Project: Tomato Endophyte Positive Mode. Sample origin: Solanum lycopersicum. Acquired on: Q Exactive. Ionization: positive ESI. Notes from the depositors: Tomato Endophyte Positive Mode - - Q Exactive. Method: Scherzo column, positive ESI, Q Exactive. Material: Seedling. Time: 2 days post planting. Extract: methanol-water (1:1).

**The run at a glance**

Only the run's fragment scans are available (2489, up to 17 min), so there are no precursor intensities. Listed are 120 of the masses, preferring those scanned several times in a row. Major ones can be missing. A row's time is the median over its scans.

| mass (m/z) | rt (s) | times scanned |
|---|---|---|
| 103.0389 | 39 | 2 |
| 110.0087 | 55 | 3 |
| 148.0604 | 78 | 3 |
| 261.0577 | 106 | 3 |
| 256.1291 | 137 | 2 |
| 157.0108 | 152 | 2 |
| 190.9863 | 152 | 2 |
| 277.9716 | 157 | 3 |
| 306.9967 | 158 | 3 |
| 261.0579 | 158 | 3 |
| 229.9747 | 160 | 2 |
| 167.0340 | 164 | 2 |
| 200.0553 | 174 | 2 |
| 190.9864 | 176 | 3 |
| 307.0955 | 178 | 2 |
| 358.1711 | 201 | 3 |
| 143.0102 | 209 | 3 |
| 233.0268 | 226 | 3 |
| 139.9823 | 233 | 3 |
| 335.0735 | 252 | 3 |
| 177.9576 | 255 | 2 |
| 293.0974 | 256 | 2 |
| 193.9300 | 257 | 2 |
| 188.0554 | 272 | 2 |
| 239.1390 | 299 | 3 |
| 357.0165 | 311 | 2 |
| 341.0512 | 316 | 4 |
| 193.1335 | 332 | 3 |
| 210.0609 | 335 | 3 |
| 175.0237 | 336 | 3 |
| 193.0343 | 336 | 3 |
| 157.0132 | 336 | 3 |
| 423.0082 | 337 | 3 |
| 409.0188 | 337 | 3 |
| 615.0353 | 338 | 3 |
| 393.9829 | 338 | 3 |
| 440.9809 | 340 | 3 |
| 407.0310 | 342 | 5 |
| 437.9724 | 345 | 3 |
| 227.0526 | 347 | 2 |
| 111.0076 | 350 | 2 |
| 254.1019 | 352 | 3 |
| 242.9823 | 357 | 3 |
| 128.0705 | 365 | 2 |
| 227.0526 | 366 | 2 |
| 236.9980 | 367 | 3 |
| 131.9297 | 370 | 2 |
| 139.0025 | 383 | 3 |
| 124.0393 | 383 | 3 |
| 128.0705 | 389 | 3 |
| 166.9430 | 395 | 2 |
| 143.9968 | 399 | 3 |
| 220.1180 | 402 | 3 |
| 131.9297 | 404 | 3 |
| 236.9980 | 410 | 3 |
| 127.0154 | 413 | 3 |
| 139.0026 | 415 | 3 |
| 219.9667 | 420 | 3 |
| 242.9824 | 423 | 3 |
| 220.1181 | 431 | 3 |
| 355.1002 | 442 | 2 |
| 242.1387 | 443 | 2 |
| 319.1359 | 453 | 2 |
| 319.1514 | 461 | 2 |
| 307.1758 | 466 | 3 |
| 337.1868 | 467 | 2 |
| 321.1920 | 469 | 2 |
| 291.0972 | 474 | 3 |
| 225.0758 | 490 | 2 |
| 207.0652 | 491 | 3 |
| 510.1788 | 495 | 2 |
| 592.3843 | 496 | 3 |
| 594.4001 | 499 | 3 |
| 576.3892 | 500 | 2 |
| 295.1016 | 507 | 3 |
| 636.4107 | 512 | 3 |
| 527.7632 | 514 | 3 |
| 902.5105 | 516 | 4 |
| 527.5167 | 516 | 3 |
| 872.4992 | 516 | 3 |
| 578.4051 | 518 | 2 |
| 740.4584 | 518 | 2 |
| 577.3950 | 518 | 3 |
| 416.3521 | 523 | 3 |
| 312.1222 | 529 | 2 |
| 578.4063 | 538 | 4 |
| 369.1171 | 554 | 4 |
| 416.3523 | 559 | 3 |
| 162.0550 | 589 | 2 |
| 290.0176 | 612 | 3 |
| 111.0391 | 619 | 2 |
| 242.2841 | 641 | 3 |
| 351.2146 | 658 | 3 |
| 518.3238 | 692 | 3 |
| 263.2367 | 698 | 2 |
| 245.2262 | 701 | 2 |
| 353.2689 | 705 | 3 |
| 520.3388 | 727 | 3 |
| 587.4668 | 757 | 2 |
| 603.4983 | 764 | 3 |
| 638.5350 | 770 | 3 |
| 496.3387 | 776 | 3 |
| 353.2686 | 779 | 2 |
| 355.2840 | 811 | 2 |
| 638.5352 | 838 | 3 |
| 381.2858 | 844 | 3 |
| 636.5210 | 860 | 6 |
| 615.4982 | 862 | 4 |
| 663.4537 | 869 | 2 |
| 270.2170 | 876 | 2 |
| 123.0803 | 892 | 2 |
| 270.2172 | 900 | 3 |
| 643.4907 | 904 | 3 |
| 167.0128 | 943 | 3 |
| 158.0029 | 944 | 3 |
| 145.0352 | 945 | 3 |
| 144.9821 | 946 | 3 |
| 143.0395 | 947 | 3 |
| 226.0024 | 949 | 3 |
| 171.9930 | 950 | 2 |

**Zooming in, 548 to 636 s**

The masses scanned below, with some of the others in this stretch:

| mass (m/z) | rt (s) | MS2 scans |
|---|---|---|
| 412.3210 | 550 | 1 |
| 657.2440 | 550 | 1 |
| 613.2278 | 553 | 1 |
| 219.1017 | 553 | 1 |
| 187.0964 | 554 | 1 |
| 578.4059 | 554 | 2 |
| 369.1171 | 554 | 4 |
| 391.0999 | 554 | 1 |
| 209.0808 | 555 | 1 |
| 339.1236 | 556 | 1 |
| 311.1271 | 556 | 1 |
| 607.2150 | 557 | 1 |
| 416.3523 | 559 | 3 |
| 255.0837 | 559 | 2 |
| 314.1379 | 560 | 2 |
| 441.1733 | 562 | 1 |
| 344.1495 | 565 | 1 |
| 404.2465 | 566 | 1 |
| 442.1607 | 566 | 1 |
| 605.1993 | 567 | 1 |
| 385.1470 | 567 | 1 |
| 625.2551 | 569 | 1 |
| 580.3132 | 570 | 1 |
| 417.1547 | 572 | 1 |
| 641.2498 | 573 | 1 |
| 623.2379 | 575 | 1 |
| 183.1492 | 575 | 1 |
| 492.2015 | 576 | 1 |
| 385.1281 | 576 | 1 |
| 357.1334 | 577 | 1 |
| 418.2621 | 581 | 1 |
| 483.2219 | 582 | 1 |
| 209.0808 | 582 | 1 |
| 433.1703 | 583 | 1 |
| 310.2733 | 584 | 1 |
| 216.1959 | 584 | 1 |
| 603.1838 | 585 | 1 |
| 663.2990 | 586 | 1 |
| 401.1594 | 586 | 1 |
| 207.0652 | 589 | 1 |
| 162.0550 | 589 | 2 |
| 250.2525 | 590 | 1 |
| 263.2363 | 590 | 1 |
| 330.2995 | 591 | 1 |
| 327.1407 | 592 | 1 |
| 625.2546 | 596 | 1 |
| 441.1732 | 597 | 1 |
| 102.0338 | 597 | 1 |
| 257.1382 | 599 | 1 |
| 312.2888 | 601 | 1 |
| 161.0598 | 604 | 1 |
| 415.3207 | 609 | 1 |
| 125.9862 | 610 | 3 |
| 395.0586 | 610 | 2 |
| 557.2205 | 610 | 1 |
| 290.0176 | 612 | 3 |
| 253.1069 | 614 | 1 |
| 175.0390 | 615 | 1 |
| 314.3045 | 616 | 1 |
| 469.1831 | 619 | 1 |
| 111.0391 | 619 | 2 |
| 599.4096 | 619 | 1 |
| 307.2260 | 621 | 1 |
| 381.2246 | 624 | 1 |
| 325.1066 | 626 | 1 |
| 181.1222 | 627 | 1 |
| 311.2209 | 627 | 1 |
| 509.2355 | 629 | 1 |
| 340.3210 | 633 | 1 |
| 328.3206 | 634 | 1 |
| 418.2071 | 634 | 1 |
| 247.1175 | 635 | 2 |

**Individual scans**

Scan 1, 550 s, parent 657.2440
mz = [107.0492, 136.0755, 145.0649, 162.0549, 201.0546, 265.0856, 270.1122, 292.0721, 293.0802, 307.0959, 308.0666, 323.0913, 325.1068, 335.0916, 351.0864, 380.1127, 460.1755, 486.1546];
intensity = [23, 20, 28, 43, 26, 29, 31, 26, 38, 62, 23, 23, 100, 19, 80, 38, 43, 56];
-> Likely formula C36H36N2O10 ([M+H]+, ion C36H37N2O10+). (p = 0.99).
Annotated peaks: 107.0492 C7H7O+; 136.0755 C8H10NO+; 145.0649 C10H9O+; 162.0549 C9H8NO2+; 201.0546 C12H9O3+; 265.0856 C17H13O3+; 270.1122 C16H16NO3+; 292.0721 C18H12O4+•; 293.0802 C18H13O4+; 307.0959 C19H15O4+; 308.0666 C18H12O5+•; 323.0913 C19H15O5+; 325.1068 C19H17O5+; 335.0916 C20H15O5+; 351.0864 C20H15O6+; 380.1127 C21H18NO6+; 460.1755 C27H26NO6+; 486.1546 C28H24NO7+
Chance of each structure for C36H36N2O10 [M+H]+: COc1cc(C2Oc3c(OC)cc(C=CC(=O)NCC(O)c4ccc(O)cc4)cc3C2C(=O)NCC(O)c2ccc(O)cc2)ccc1O (in silico): 17%; other: 83%

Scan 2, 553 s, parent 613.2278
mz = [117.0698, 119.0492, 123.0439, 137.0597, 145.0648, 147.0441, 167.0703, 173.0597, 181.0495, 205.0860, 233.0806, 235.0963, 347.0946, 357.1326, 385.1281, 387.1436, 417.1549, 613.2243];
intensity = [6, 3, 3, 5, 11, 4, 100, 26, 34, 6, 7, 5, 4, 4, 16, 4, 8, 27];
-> Tentative composition C32H37O12+. (p = 0.82). Class: Furanoid lignans.
Annotated peaks: 117.0698 C9H9+; 137.0597 C8H9O2+; 145.0648 C10H9O+; 147.0441 C9H7O2+; 167.0703 C9H11O3+; 173.0597 C11H9O2+; 181.0495 C9H9O4+; 205.0860 C12H13O3+; 233.0806 C13H13O4+; 235.0963 C13H15O4+; 357.1326 C20H21O6+; 385.1281 C21H21O7+; 387.1436 C21H23O7+; 417.1549 C22H25O8+; 613.2243 C32H37O12+ (precursor)

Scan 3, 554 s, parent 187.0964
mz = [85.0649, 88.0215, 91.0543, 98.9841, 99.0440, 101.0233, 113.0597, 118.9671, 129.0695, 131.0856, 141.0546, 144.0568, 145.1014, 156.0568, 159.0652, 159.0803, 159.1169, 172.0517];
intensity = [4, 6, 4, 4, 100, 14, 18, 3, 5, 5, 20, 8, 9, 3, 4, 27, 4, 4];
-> Ion formula C9H15O4+; adduct and structure open. (p = 0.98).
Annotated peaks: 85.0649 C5H9O+; 99.0440 C5H7O2+ (loss of C4H8O2); 101.0233 C4H5O3+ (loss of C5H10O); 113.0597 C6H9O2+ (loss of C3H6O2); 141.0546 C7H9O3+ (loss of C2H6O); 159.0652 C7H11O4+ (loss of C2H4)

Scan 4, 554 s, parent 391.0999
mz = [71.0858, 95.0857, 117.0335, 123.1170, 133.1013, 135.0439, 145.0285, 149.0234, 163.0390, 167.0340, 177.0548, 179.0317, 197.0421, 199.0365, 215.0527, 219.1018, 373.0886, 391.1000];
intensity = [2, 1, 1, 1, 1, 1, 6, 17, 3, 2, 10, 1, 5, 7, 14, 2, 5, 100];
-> Level 3: C17H20O9 | [M+Na]+ | 3-O-Feruloylquinic acid or isomer | OC1(C(=O)O)CC(O)C(O)C(OC(=O)C=Cc2ccc(O)c(OC)c2)C1.
Annotated peaks: 71.0858 C5H11+; 95.0857 C7H11+; 145.0285 C9H5O2+; 149.0234 C8H5O3+; 177.0548 C10H9O3+; 179.0317 C7H8NaO4+; 197.0421 C7H10NaO5+; 199.0365 C10H8NaO3+; 215.0527 C7H12NaO6+; 373.0886 C17H18NaO8+ (loss of H2O); 391.1000 C17H20NaO9+ (precursor)

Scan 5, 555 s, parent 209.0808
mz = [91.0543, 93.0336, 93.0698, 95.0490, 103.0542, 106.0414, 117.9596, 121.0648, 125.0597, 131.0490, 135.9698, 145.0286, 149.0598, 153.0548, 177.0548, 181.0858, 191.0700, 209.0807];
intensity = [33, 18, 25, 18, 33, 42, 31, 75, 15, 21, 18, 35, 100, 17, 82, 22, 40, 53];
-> Ion formula C11H13O4+; adduct and structure open. (p = 1.00).
Annotated peaks: 91.0543 C7H7+; 93.0336 C6H5O+; 93.0698 C7H9+; 95.0490 C6H7O+; 103.0542 C8H7+; 106.0414 C7H6O+•; 121.0648 C8H9O+ (loss of C3H4O3); 125.0597 C7H9O2+ (loss of C4H4O2); 131.0490 C9H7O+ (loss of C2H6O3); 145.0286 C9H5O2+; 149.0598 C9H9O2+ (loss of C2H4O2); 153.0548 C8H9O3+ (loss of C3H4O); 177.0548 C10H9O3+ (loss of CH4O); 181.0858 C10H13O3+ (loss of CO); 191.0700 C11H11O3+ (loss of H2O); 209.0807 C11H13O4+ (precursor)

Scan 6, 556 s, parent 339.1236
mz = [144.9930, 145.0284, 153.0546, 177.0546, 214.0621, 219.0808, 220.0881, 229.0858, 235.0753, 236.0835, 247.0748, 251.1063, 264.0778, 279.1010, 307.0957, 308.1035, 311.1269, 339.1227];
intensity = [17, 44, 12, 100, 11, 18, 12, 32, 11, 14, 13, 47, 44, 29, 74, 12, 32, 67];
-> Ion formula C20H19O5+; adduct and structure open. (p = 1.00).
Annotated peaks: 145.0284 C9H5O2+; 153.0546 C8H9O3+; 177.0546 C10H9O3+; 214.0621 C13H10O3+•; 219.0808 C16H11O+; 220.0881 C16H12O+•; 229.0858 C14H13O3+; 235.0753 C16H11O2+; 236.0835 C16H12O2+•; 247.0748 C17H11O2+ (loss of C3H8O3); 251.1063 C17H15O2+ (loss of C3H4O3); 264.0778 C17H12O3+•; 279.1010 C18H15O3+ (loss of C2H4O2); 307.0957 C19H15O4+ (loss of CH4O); 308.1035 C19H16O4+•; 311.1269 C19H19O4+ (loss of CO); 339.1227 C20H19O5+ (precursor)

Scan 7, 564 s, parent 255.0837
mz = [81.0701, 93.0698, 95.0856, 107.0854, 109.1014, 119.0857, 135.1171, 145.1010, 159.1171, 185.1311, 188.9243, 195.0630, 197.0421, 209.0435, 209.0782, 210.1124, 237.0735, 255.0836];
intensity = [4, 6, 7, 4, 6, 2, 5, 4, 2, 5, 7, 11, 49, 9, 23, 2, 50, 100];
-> Likely formula C10H16O6 ([M+Na]+, ion C10H16NaO6+). (p = 0.94).
Annotated peaks: 81.0701 C6H9+; 93.0698 C7H9+; 95.0856 C7H11+; 107.0854 C8H11+; 109.1014 C8H13+; 119.0857 C9H11+; 195.0630 C8H12NaO4+ (loss of C2H4O2); 197.0421 C7H10NaO5+ (loss of C3H6O); 209.0782 C9H14NaO4+ (loss of CH2O2); 237.0735 C10H14NaO5+ (loss of H2O); 255.0836 C10H16NaO6+ (precursor)

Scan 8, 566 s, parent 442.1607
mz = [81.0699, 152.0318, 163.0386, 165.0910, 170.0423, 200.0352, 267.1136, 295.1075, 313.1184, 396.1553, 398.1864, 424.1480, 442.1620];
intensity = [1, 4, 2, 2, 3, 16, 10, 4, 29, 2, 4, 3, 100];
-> Tentative composition C22H24N3O7+. (p = 0.65).
Annotated peaks: 163.0386 C9H7O3+; 165.0910 C10H13O2+; 200.0352 C11H6NO3+; 267.1136 C16H15N2O2+; 295.1075 C17H15N2O3+; 313.1184 C17H17N2O4+; 396.1553 C21H22N3O5+ (loss of CH2O2); 442.1620 C22H24N3O7+ (precursor)

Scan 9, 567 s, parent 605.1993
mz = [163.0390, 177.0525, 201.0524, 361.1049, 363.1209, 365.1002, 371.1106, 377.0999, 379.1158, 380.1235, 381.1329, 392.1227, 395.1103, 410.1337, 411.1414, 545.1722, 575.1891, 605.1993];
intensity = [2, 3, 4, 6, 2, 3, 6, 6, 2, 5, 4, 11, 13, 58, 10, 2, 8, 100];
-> Likely formula C31H34O11 ([M+Na]+, ion C31H34NaO11+). (p = 0.99). Class: 2-arylbenzofuran flavonoids.
Annotated peaks: 177.0525 C8H10NaO3+; 201.0524 C10H10NaO3+; 361.1049 C20H18NaO5+; 365.1002 C19H18NaO6+; 371.1106 C18H20NaO7+; 377.0999 C20H18NaO6+; 381.1329 C22H21O6+; 392.1227 C21H21NaO6+•; 395.1103 C20H20NaO7+; 410.1337 C21H23NaO7+•; 411.1414 C21H24NaO7+; 575.1891 C30H32NaO10+ (loss of CH2O); 605.1993 C31H34NaO11+ (precursor)
Chance of each structure for C31H34O11 [M+Na]+: COc1cc(C(=O)C(CO)Oc2c(OC)cc(C3Oc4c(OC)cc(C=CCO)cc4C3CO)cc2OC)ccc1O (in silico): 18%; other: 82%

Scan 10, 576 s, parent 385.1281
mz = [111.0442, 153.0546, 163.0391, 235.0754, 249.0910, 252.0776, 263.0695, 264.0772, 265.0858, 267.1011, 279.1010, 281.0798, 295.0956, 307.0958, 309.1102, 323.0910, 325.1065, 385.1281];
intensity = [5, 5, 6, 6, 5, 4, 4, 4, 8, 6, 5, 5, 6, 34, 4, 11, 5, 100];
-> Ion formula C21H21O7+; adduct and structure open. (p = 1.00).
Annotated peaks: 111.0442 C6H7O2+; 153.0546 C8H9O3+; 163.0391 C9H7O3+; 235.0754 C16H11O2+; 249.0910 C17H13O2+; 252.0776 C16H12O3+•; 263.0695 C17H11O3+; 264.0772 C17H12O3+•; 265.0858 C17H13O3+; 267.1011 C17H15O3+; 279.1010 C18H15O3+; 281.0798 C17H13O4+; 295.0956 C18H15O4+ (loss of C3H6O3); 307.0958 C19H15O4+ (loss of C2H6O3); 323.0910 C19H15O5+ (loss of C2H6O2); 325.1065 C19H17O5+ (loss of C2H4O2); 385.1281 C21H21O7+ (precursor)

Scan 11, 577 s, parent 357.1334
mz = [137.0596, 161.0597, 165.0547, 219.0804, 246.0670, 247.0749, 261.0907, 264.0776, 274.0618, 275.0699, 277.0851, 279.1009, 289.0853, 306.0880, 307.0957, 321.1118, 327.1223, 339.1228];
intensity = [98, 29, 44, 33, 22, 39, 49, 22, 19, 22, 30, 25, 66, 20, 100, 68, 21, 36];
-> [M+H]+ of C20H20O6; a weak lead is Balanophonin, COc1cc(C2Oc3c(OC)cc(C=CC=O)cc3C2CO)ccc1O or something close to it. (p = 0.51).
Annotated peaks: 137.0596 C8H9O2+; 161.0597 C10H9O2+; 165.0547 C9H9O3+; 219.0804 C16H11O+; 246.0670 C17H10O2+•; 247.0749 C17H11O2+; 261.0907 C18H13O2+; 264.0776 C17H12O3+•; 274.0618 C18H10O3+•; 275.0699 C18H11O3+; 277.0851 C18H13O3+; 279.1009 C18H15O3+ (loss of C2H6O3); 289.0853 C19H13O3+; 306.0880 C19H14O4+•; 307.0957 C19H15O4+; 321.1118 C20H17O4+ (loss of 2 H2O); 327.1223 C19H19O5+ (loss of CH2O); 339.1228 C20H19O5+ (loss of H2O)
Chance of each structure for C20H20O6 [M+H]+: Balanophonin, COc1cc(C2Oc3c(OC)cc(C=CC=O)cc3C2CO)ccc1O: 38%; COc1cc2c(cc1O)-c1c(OC)cc(C=CC=O)cc1C(CO)C2O: 4%; other: 58%

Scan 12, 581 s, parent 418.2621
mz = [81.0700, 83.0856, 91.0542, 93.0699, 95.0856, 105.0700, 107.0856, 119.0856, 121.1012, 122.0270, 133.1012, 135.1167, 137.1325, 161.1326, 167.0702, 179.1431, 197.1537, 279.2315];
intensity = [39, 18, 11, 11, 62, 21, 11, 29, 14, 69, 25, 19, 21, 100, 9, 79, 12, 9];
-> Likely formula C21H39NO5S ([M+H]+, ion C21H40NO5S+). (p = 0.97).
Annotated peaks: 81.0700 C6H9+; 83.0856 C6H11+; 91.0542 C7H7+; 93.0699 C7H9+; 95.0856 C7H11+; 105.0700 C8H9+; 107.0856 C8H11+; 119.0856 C9H11+; 121.1012 C9H13+; 122.0270 C3H8NO2S+; 133.1012 C10H13+; 135.1167 C10H15+; 137.1325 C10H17+; 161.1326 C12H17+; 167.0702 C9H11O3+; 179.1431 C12H19O+; 197.1537 C12H21O2+; 279.2315 C18H31O2+

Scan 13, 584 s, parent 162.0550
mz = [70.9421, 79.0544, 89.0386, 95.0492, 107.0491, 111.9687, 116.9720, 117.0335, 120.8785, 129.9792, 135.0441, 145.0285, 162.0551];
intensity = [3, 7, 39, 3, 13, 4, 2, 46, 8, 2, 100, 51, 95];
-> Ion formula C9H8NO2+; adduct and structure open. (p = 1.00).
Annotated peaks: 79.0544 C6H7+ (loss of C3HNO2); 89.0386 C7H5+ (loss of C2H3NO2); 107.0491 C7H7O+ (loss of C2HNO); 117.0335 C8H5O+ (loss of CH3NO); 135.0441 C8H7O2+ (loss of HCN); 145.0285 C9H5O2+ (loss of NH3); 162.0551 C9H8NO2+ (precursor)

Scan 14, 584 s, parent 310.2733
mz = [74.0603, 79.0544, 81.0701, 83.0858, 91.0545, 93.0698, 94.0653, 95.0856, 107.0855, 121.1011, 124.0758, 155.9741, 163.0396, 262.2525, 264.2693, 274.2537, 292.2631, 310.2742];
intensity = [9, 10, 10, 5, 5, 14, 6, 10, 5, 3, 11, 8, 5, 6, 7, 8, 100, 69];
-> Ion formula C19H36NO2+; adduct and structure open. (p = 1.00).
Annotated peaks: 74.0603 C3H8NO+; 79.0544 C6H7+; 81.0701 C6H9+; 83.0858 C6H11+; 91.0545 C7H7+; 93.0698 C7H9+; 94.0653 C6H8N+; 95.0856 C7H11+; 107.0855 C8H11+; 124.0758 C7H10NO+; 262.2525 C18H32N+ (loss of CH4O2); 264.2693 C18H34N+ (loss of CH2O2); 274.2537 C19H32N+ (loss of 2 H2O); 292.2631 C19H34NO+ (loss of H2O); 310.2742 C19H36NO2+ (precursor)

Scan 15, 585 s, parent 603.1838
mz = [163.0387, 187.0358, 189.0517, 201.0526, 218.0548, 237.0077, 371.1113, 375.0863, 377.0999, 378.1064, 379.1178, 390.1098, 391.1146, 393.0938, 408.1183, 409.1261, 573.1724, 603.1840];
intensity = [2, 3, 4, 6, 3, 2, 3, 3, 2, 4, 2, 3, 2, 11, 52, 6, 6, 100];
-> Likely formula C31H32O11 ([M+Na]+, ion C31H32NaO11+). (p = 0.98).
Annotated peaks: 163.0387 C9H7O3+; 187.0358 C9H8NaO3+; 189.0517 C9H10NaO3+; 201.0526 C10H10NaO3+; 375.0863 C22H15O6+; 377.0999 C20H18NaO6+; 393.0938 C20H18NaO7+; 408.1183 C21H21NaO7+•; 409.1261 C21H22NaO7+; 573.1724 C30H30NaO10+ (loss of CH2O); 603.1840 C31H32NaO11+ (precursor)
Chance of each structure for C31H32O11 [M+Na]+: COc1cc(C(=O)C(CO)Oc2c(OC)cc(C3Oc4c(OC)cc(C=CC=O)cc4C3CO)cc2OC)ccc1O (in silico): 16%; other: 84%

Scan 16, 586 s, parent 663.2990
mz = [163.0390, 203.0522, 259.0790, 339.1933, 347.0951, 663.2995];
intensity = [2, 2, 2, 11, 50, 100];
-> Likely formula C32H48O13 ([M+Na]+, ion C32H48NaO13+). (p = 0.99). Class: Prenol lipids.
Annotated peaks: 339.1933 C20H28NaO3+; 347.0951 C12H20NaO10+; 663.2995 C32H48NaO13+ (precursor)

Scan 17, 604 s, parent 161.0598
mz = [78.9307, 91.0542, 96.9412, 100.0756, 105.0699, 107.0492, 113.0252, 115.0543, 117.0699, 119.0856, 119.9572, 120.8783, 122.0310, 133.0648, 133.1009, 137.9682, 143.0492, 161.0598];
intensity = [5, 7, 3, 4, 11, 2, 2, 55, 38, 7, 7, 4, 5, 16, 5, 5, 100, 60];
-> Likely formula C10H8O2 ([M+H]+, ion C10H9O2+). (p = 0.87).
Annotated peaks: 91.0542 C7H7+ (loss of C3H2O2); 105.0699 C8H9+ (loss of C2O2); 115.0543 C9H7+ (loss of CH2O2); 117.0699 C9H9+ (loss of CO2); 133.0648 C9H9O+ (loss of CO); 143.0492 C10H7O+ (loss of H2O); 161.0598 C10H9O2+ (precursor)

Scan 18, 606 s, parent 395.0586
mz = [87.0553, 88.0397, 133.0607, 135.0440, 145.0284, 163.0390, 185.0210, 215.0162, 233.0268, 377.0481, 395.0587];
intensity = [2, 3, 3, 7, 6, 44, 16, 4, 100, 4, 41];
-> Tentatively 2-O-caffeoylglucaric acid, O=C(C=Cc1ccc(O)c(O)c1)OC(C(=O)O)C(O)C(O)C(O)C(=O)O (C15H16O11, [M+Na]+). (p = 0.60). Class: Organooxygen compounds.
Annotated peaks: 135.0440 C8H7O2+; 145.0284 C9H5O2+; 163.0390 C9H7O3+; 185.0210 C9H6NaO3+; 233.0268 C6H10NaO8+; 395.0587 C15H16NaO11+ (precursor)
Chance of each structure for C15H16O11 [M+Na]+: 2-O-caffeoylglucaric acid, O=C(C=Cc1ccc(O)c(O)c1)OC(C(=O)O)C(O)C(O)C(O)C(=O)O: 60%; O=C(C=Cc1ccc(O)c(O)c1)OC(=O)C(O)C(O)C(O)C(O)C(=O)O: 4%; other: 36%

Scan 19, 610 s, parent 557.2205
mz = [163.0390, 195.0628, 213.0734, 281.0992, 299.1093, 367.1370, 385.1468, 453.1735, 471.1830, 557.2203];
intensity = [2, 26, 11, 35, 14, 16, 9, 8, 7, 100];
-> [M+Na]+ of C24H38O13, probably CC(O)CC(=O)OC(C)CC(=O)OC(C)CC(=O)OC(C)CC(=O)OC(C)CC(=O)OC(C)CC(=O)O. (p = 0.79). Class: Carboxylic acids and derivatives.
Annotated peaks: 163.0390 C9H7O3+; 195.0628 C8H12NaO4+; 213.0734 C8H14NaO5+; 281.0992 C12H18NaO6+; 299.1093 C12H20NaO7+; 385.1468 C16H26NaO9+; 471.1830 C20H32NaO11+ (loss of C4H6O2); 557.2203 C24H38NaO13+ (precursor)
Chance of each structure for C24H38O13 [M+Na]+: CC(O)CC(=O)OC(C)CC(=O)OC(C)CC(=O)OC(C)CC(=O)OC(C)CC(=O)OC(C)CC(=O)O: 79%; other: 21%

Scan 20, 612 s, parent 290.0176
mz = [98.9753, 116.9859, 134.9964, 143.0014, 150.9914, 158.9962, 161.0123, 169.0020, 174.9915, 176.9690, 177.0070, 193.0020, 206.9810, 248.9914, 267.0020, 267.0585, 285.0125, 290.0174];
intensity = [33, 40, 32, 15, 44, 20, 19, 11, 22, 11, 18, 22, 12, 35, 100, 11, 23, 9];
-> Reads as metal adduct ion. (p = 0.70)

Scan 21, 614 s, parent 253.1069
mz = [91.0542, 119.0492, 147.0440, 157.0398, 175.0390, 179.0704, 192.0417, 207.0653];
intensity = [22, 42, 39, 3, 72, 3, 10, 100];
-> Tentatively ethyl (E)-3-(4-hydroxy-3,5-dimethoxyphenyl)prop-2-enoate, CCOC(=O)C=Cc1cc(OC)c(O)c(OC)c1 (C13H16O5, [M+H]+). (p = 0.64).
Annotated peaks: 91.0542 C7H7+; 119.0492 C8H7O+; 147.0440 C9H7O2+; 175.0390 C10H7O3+; 192.0417 C10H8O4+•; 207.0653 C11H11O4+ (loss of C2H6O)
Chance of each structure for C13H16O5 [M+H]+: ethyl (E)-3-(4-hydroxy-3,5-dimethoxyphenyl)prop-2-enoate, CCOC(=O)C=Cc1cc(OC)c(O)c(OC)c1: 64%; other: 36%

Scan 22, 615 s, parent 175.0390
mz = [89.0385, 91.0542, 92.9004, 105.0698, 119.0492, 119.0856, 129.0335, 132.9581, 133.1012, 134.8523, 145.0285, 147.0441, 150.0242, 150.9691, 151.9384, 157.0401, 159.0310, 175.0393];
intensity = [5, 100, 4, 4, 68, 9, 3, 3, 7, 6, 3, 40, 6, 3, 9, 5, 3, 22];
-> Ion formula C10H7O3+; adduct and structure open. May be an in-source fragment. (p = 1.00).
Annotated peaks: 89.0385 C7H5+ (loss of C3H2O3); 91.0542 C7H7+ (loss of C3O3); 119.0492 C8H7O+ (loss of C2O2); 147.0441 C9H7O2+ (loss of CO); 175.0393 C10H7O3+ (precursor)

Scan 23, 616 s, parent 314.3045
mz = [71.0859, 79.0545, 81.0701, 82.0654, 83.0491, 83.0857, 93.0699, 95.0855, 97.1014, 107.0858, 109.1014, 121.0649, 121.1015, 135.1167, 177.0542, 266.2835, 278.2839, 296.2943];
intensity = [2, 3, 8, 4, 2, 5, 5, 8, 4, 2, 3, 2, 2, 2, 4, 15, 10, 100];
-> Likely formula C19H39NO2 ([M+H]+, ion C19H40NO2+). (p = 0.97).
Annotated peaks: 81.0701 C6H9+; 83.0857 C6H11+; 93.0699 C7H9+; 95.0855 C7H11+; 97.1014 C7H13+; 266.2835 C18H36N+ (loss of CH4O2); 278.2839 C19H36N+ (loss of 2 H2O); 296.2943 C19H38NO+ (loss of H2O)

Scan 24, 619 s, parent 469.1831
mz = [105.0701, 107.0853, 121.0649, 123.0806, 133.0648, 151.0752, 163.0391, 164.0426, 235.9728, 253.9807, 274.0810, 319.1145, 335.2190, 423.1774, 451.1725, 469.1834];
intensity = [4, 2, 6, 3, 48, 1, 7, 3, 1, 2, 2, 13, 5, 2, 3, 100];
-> Likely formula C24H30O8 ([M+Na]+, ion C24H30NaO8+). A better scan would help confirm this. (p = 0.71).
Annotated peaks: 105.0701 C8H9+; 121.0649 C8H9O+; 123.0806 C8H11O+; 133.0648 C9H9O+; 163.0391 C9H7O3+; 319.1145 C15H20NaO6+; 423.1774 C23H28NaO6+ (loss of CH2O2); 451.1725 C24H28NaO7+ (loss of H2O); 469.1834 C24H30NaO8+ (precursor)

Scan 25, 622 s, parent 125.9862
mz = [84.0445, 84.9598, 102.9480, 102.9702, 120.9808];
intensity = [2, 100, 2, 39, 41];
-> Reads as calcium adduct ion (CaC3H4NO2+). (p = 0.65)

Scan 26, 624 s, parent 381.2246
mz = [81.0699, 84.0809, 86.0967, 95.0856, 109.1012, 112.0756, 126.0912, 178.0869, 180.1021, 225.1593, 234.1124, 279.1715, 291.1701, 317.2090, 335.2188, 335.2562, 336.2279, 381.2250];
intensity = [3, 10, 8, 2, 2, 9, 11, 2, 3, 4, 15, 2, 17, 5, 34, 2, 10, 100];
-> Losses from the precursor: CH2O2 to 335.2188, CH2O2 + H2O to 317.2090. Small ions: 126.0912 C7H12NO+, 112.0756 C6H10NO+, 109.1012 C8H13+, 95.0856 C7H11+, 86.0967 C5H12N+, 84.0809 C5H10N+, 81.0699 C6H9+. Often a marker: 86.0967 (leucine or isoleucine immonium), 84.0809 (lysine or pipecolate immonium); isomers are possible. No confident formula. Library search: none.

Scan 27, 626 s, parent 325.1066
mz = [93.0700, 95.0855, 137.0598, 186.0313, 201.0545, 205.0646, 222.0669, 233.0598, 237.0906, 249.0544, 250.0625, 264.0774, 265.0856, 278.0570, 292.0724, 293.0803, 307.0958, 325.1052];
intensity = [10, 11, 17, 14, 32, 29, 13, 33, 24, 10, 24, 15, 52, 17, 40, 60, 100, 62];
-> Ion formula C19H17O5+; adduct and structure open. (p = 1.00).
Annotated peaks: 93.0700 C7H9+; 95.0855 C7H11+; 137.0598 C8H9O2+; 186.0313 C11H6O3+•; 201.0545 C12H9O3+; 205.0646 C15H9O+; 222.0669 C15H10O2+•; 233.0598 C16H9O2+ (loss of C3H8O3); 237.0906 C16H13O2+ (loss of C3H4O3); 249.0544 C16H9O3+ (loss of C3H8O2); 250.0625 C16H10O3+•; 264.0774 C17H12O3+•; 265.0856 C17H13O3+ (loss of C2H4O2); 278.0570 C17H10O4+•; 292.0724 C18H12O4+•; 293.0803 C18H13O4+ (loss of CH4O); 307.0958 C19H15O4+ (loss of H2O); 325.1052 C19H17O5+ (precursor)

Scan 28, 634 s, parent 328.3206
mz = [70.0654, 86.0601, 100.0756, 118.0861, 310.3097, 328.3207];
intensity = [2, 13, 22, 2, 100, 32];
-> Likely formula C20H41NO2 ([M+H]+, ion C20H42NO2+). (p = 0.86).
Annotated peaks: 86.0601 C4H8NO+; 100.0756 C5H10NO+; 310.3097 C20H40NO+ (loss of H2O); 328.3207 C20H42NO2+ (precursor)

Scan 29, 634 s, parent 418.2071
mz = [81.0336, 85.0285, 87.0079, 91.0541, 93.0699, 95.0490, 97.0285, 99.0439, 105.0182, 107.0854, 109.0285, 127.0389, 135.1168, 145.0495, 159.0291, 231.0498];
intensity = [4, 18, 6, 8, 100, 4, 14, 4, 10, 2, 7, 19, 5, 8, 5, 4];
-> Likely formula C19H28O9 ([M+NH4]+, ion C19H32NO9+). (p = 0.94).
Annotated peaks: 81.0336 C5H5O+; 85.0285 C4H5O2+; 87.0079 C3H3O3+; 91.0541 C7H7+; 93.0699 C7H9+; 97.0285 C5H5O2+; 105.0182 C3H5O4+; 109.0285 C6H5O2+; 127.0389 C6H7O3+; 135.1168 C10H15+; 145.0495 C6H9O4+; 159.0291 C6H7O5+

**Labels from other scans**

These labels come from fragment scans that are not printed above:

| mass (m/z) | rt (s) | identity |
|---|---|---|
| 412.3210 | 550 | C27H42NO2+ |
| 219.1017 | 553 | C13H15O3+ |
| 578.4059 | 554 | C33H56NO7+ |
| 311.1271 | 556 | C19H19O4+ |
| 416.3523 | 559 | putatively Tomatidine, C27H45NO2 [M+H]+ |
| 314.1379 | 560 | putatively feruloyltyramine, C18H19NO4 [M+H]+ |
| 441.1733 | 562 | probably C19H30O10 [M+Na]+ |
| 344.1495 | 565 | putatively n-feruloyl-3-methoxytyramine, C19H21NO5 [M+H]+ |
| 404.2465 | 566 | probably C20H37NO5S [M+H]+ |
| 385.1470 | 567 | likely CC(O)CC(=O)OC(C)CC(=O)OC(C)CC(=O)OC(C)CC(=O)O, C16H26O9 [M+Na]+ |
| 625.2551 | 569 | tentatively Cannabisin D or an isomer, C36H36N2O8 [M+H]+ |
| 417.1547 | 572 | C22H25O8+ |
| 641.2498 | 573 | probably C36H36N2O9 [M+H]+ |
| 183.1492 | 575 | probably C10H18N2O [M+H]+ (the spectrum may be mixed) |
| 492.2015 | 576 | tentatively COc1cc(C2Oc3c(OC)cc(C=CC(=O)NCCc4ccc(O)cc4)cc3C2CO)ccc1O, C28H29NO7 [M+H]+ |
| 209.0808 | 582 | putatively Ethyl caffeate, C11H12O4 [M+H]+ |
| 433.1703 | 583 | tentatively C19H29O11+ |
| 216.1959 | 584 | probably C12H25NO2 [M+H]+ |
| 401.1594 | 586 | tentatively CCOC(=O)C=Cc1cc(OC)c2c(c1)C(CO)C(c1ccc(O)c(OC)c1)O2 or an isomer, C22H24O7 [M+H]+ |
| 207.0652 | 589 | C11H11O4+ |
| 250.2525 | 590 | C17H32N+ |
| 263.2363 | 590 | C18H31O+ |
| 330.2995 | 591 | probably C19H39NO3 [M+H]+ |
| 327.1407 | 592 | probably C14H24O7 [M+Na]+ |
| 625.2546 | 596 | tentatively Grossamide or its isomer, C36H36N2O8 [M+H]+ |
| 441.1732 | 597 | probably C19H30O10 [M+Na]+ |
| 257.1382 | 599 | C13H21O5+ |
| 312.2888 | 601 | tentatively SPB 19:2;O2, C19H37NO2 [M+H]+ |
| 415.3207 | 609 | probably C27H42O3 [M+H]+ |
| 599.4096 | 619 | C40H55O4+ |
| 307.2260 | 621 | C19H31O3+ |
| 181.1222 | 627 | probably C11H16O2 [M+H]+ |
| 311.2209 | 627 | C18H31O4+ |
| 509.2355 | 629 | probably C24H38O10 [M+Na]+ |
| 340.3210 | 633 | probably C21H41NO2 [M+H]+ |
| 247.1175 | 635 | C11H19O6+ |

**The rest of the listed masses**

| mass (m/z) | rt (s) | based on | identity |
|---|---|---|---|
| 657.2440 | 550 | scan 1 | probably C36H36N2O10 [M+H]+ |
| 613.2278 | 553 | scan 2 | tentatively C32H37O12+ |
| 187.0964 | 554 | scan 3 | C9H15O4+ |
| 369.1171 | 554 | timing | probably [M+H]+ of the molecule that gives 391.0999 (tentatively 3-O-Feruloylquinic acid or an isomer) |
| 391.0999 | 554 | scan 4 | tentatively 3-O-Feruloylquinic acid or an isomer, C17H20O9 [M+Na]+ |
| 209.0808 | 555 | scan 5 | C11H13O4+ |
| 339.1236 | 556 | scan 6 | C20H19O5+ |
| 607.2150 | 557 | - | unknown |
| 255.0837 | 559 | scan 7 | probably C10H16O6 [M+Na]+ |
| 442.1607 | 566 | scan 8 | tentatively C22H24N3O7+ |
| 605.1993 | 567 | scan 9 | probably C31H34O11 [M+Na]+ |
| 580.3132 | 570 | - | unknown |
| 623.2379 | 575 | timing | probably [M+H-H2O]+ of the molecule that gives 641.2498 (C36H36N2O9) |
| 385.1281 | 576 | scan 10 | C21H21O7+ |
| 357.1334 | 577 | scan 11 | tentatively Balanophonin or an isomer, C20H20O6 [M+H]+ |
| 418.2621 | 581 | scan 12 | probably C21H39NO5S [M+H]+ |
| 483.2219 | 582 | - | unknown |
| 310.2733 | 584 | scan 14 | C19H36NO2+ |
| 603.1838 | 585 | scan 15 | probably C31H32O11 [M+Na]+ |
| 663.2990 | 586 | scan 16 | probably C32H48O13 [M+Na]+ |
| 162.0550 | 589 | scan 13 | C9H8NO2+ |
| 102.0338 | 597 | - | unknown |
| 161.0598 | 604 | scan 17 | probably C10H8O2 [M+H]+ |
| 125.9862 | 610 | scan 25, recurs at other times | probably a calcium adduct ion (perhaps background, or a peak's tail) |
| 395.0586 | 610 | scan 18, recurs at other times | tentatively 2-O-caffeoylglucaric acid, C15H16O11 [M+Na]+ (perhaps background, or a peak's tail) |
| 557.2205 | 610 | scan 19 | likely CC(O)CC(=O)OC(C)CC(=O)OC(C)CC(=O)OC(C)CC(=O)OC(C)CC(=O)OC(C)CC(=O)O, C24H38O13 [M+Na]+, usually a lab contaminant |
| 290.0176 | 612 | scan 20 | probably a metal adduct ion |
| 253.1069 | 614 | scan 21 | tentatively ethyl (E)-3-(4-hydroxy-3,5-dimethoxyphenyl)prop-2-enoate, C13H16O5 [M+H]+ |
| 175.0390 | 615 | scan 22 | C10H7O3+ |
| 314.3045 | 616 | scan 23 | probably C19H39NO2 [M+H]+ |
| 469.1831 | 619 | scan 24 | probably C24H30O8 [M+Na]+ |
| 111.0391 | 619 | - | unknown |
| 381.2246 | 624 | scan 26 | unknown |
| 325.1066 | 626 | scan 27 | C19H17O5+ |
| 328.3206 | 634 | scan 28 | probably C20H41NO2 [M+H]+ |
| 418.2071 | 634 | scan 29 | probably C19H28O9 [M+NH4]+ |

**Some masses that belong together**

- At 554 s, 2 masses probably come from one molecule, tentatively 3-O-Feruloylquinic acid or an isomer (C17H20O9): 391.0999 [M+Na]+ and 369.1171 [M+H]+.
- At 573 s, 2 masses probably come from one molecule, C36H36N2O9: 641.2498 [M+H]+ and 623.2379 [M+H-H2O]+.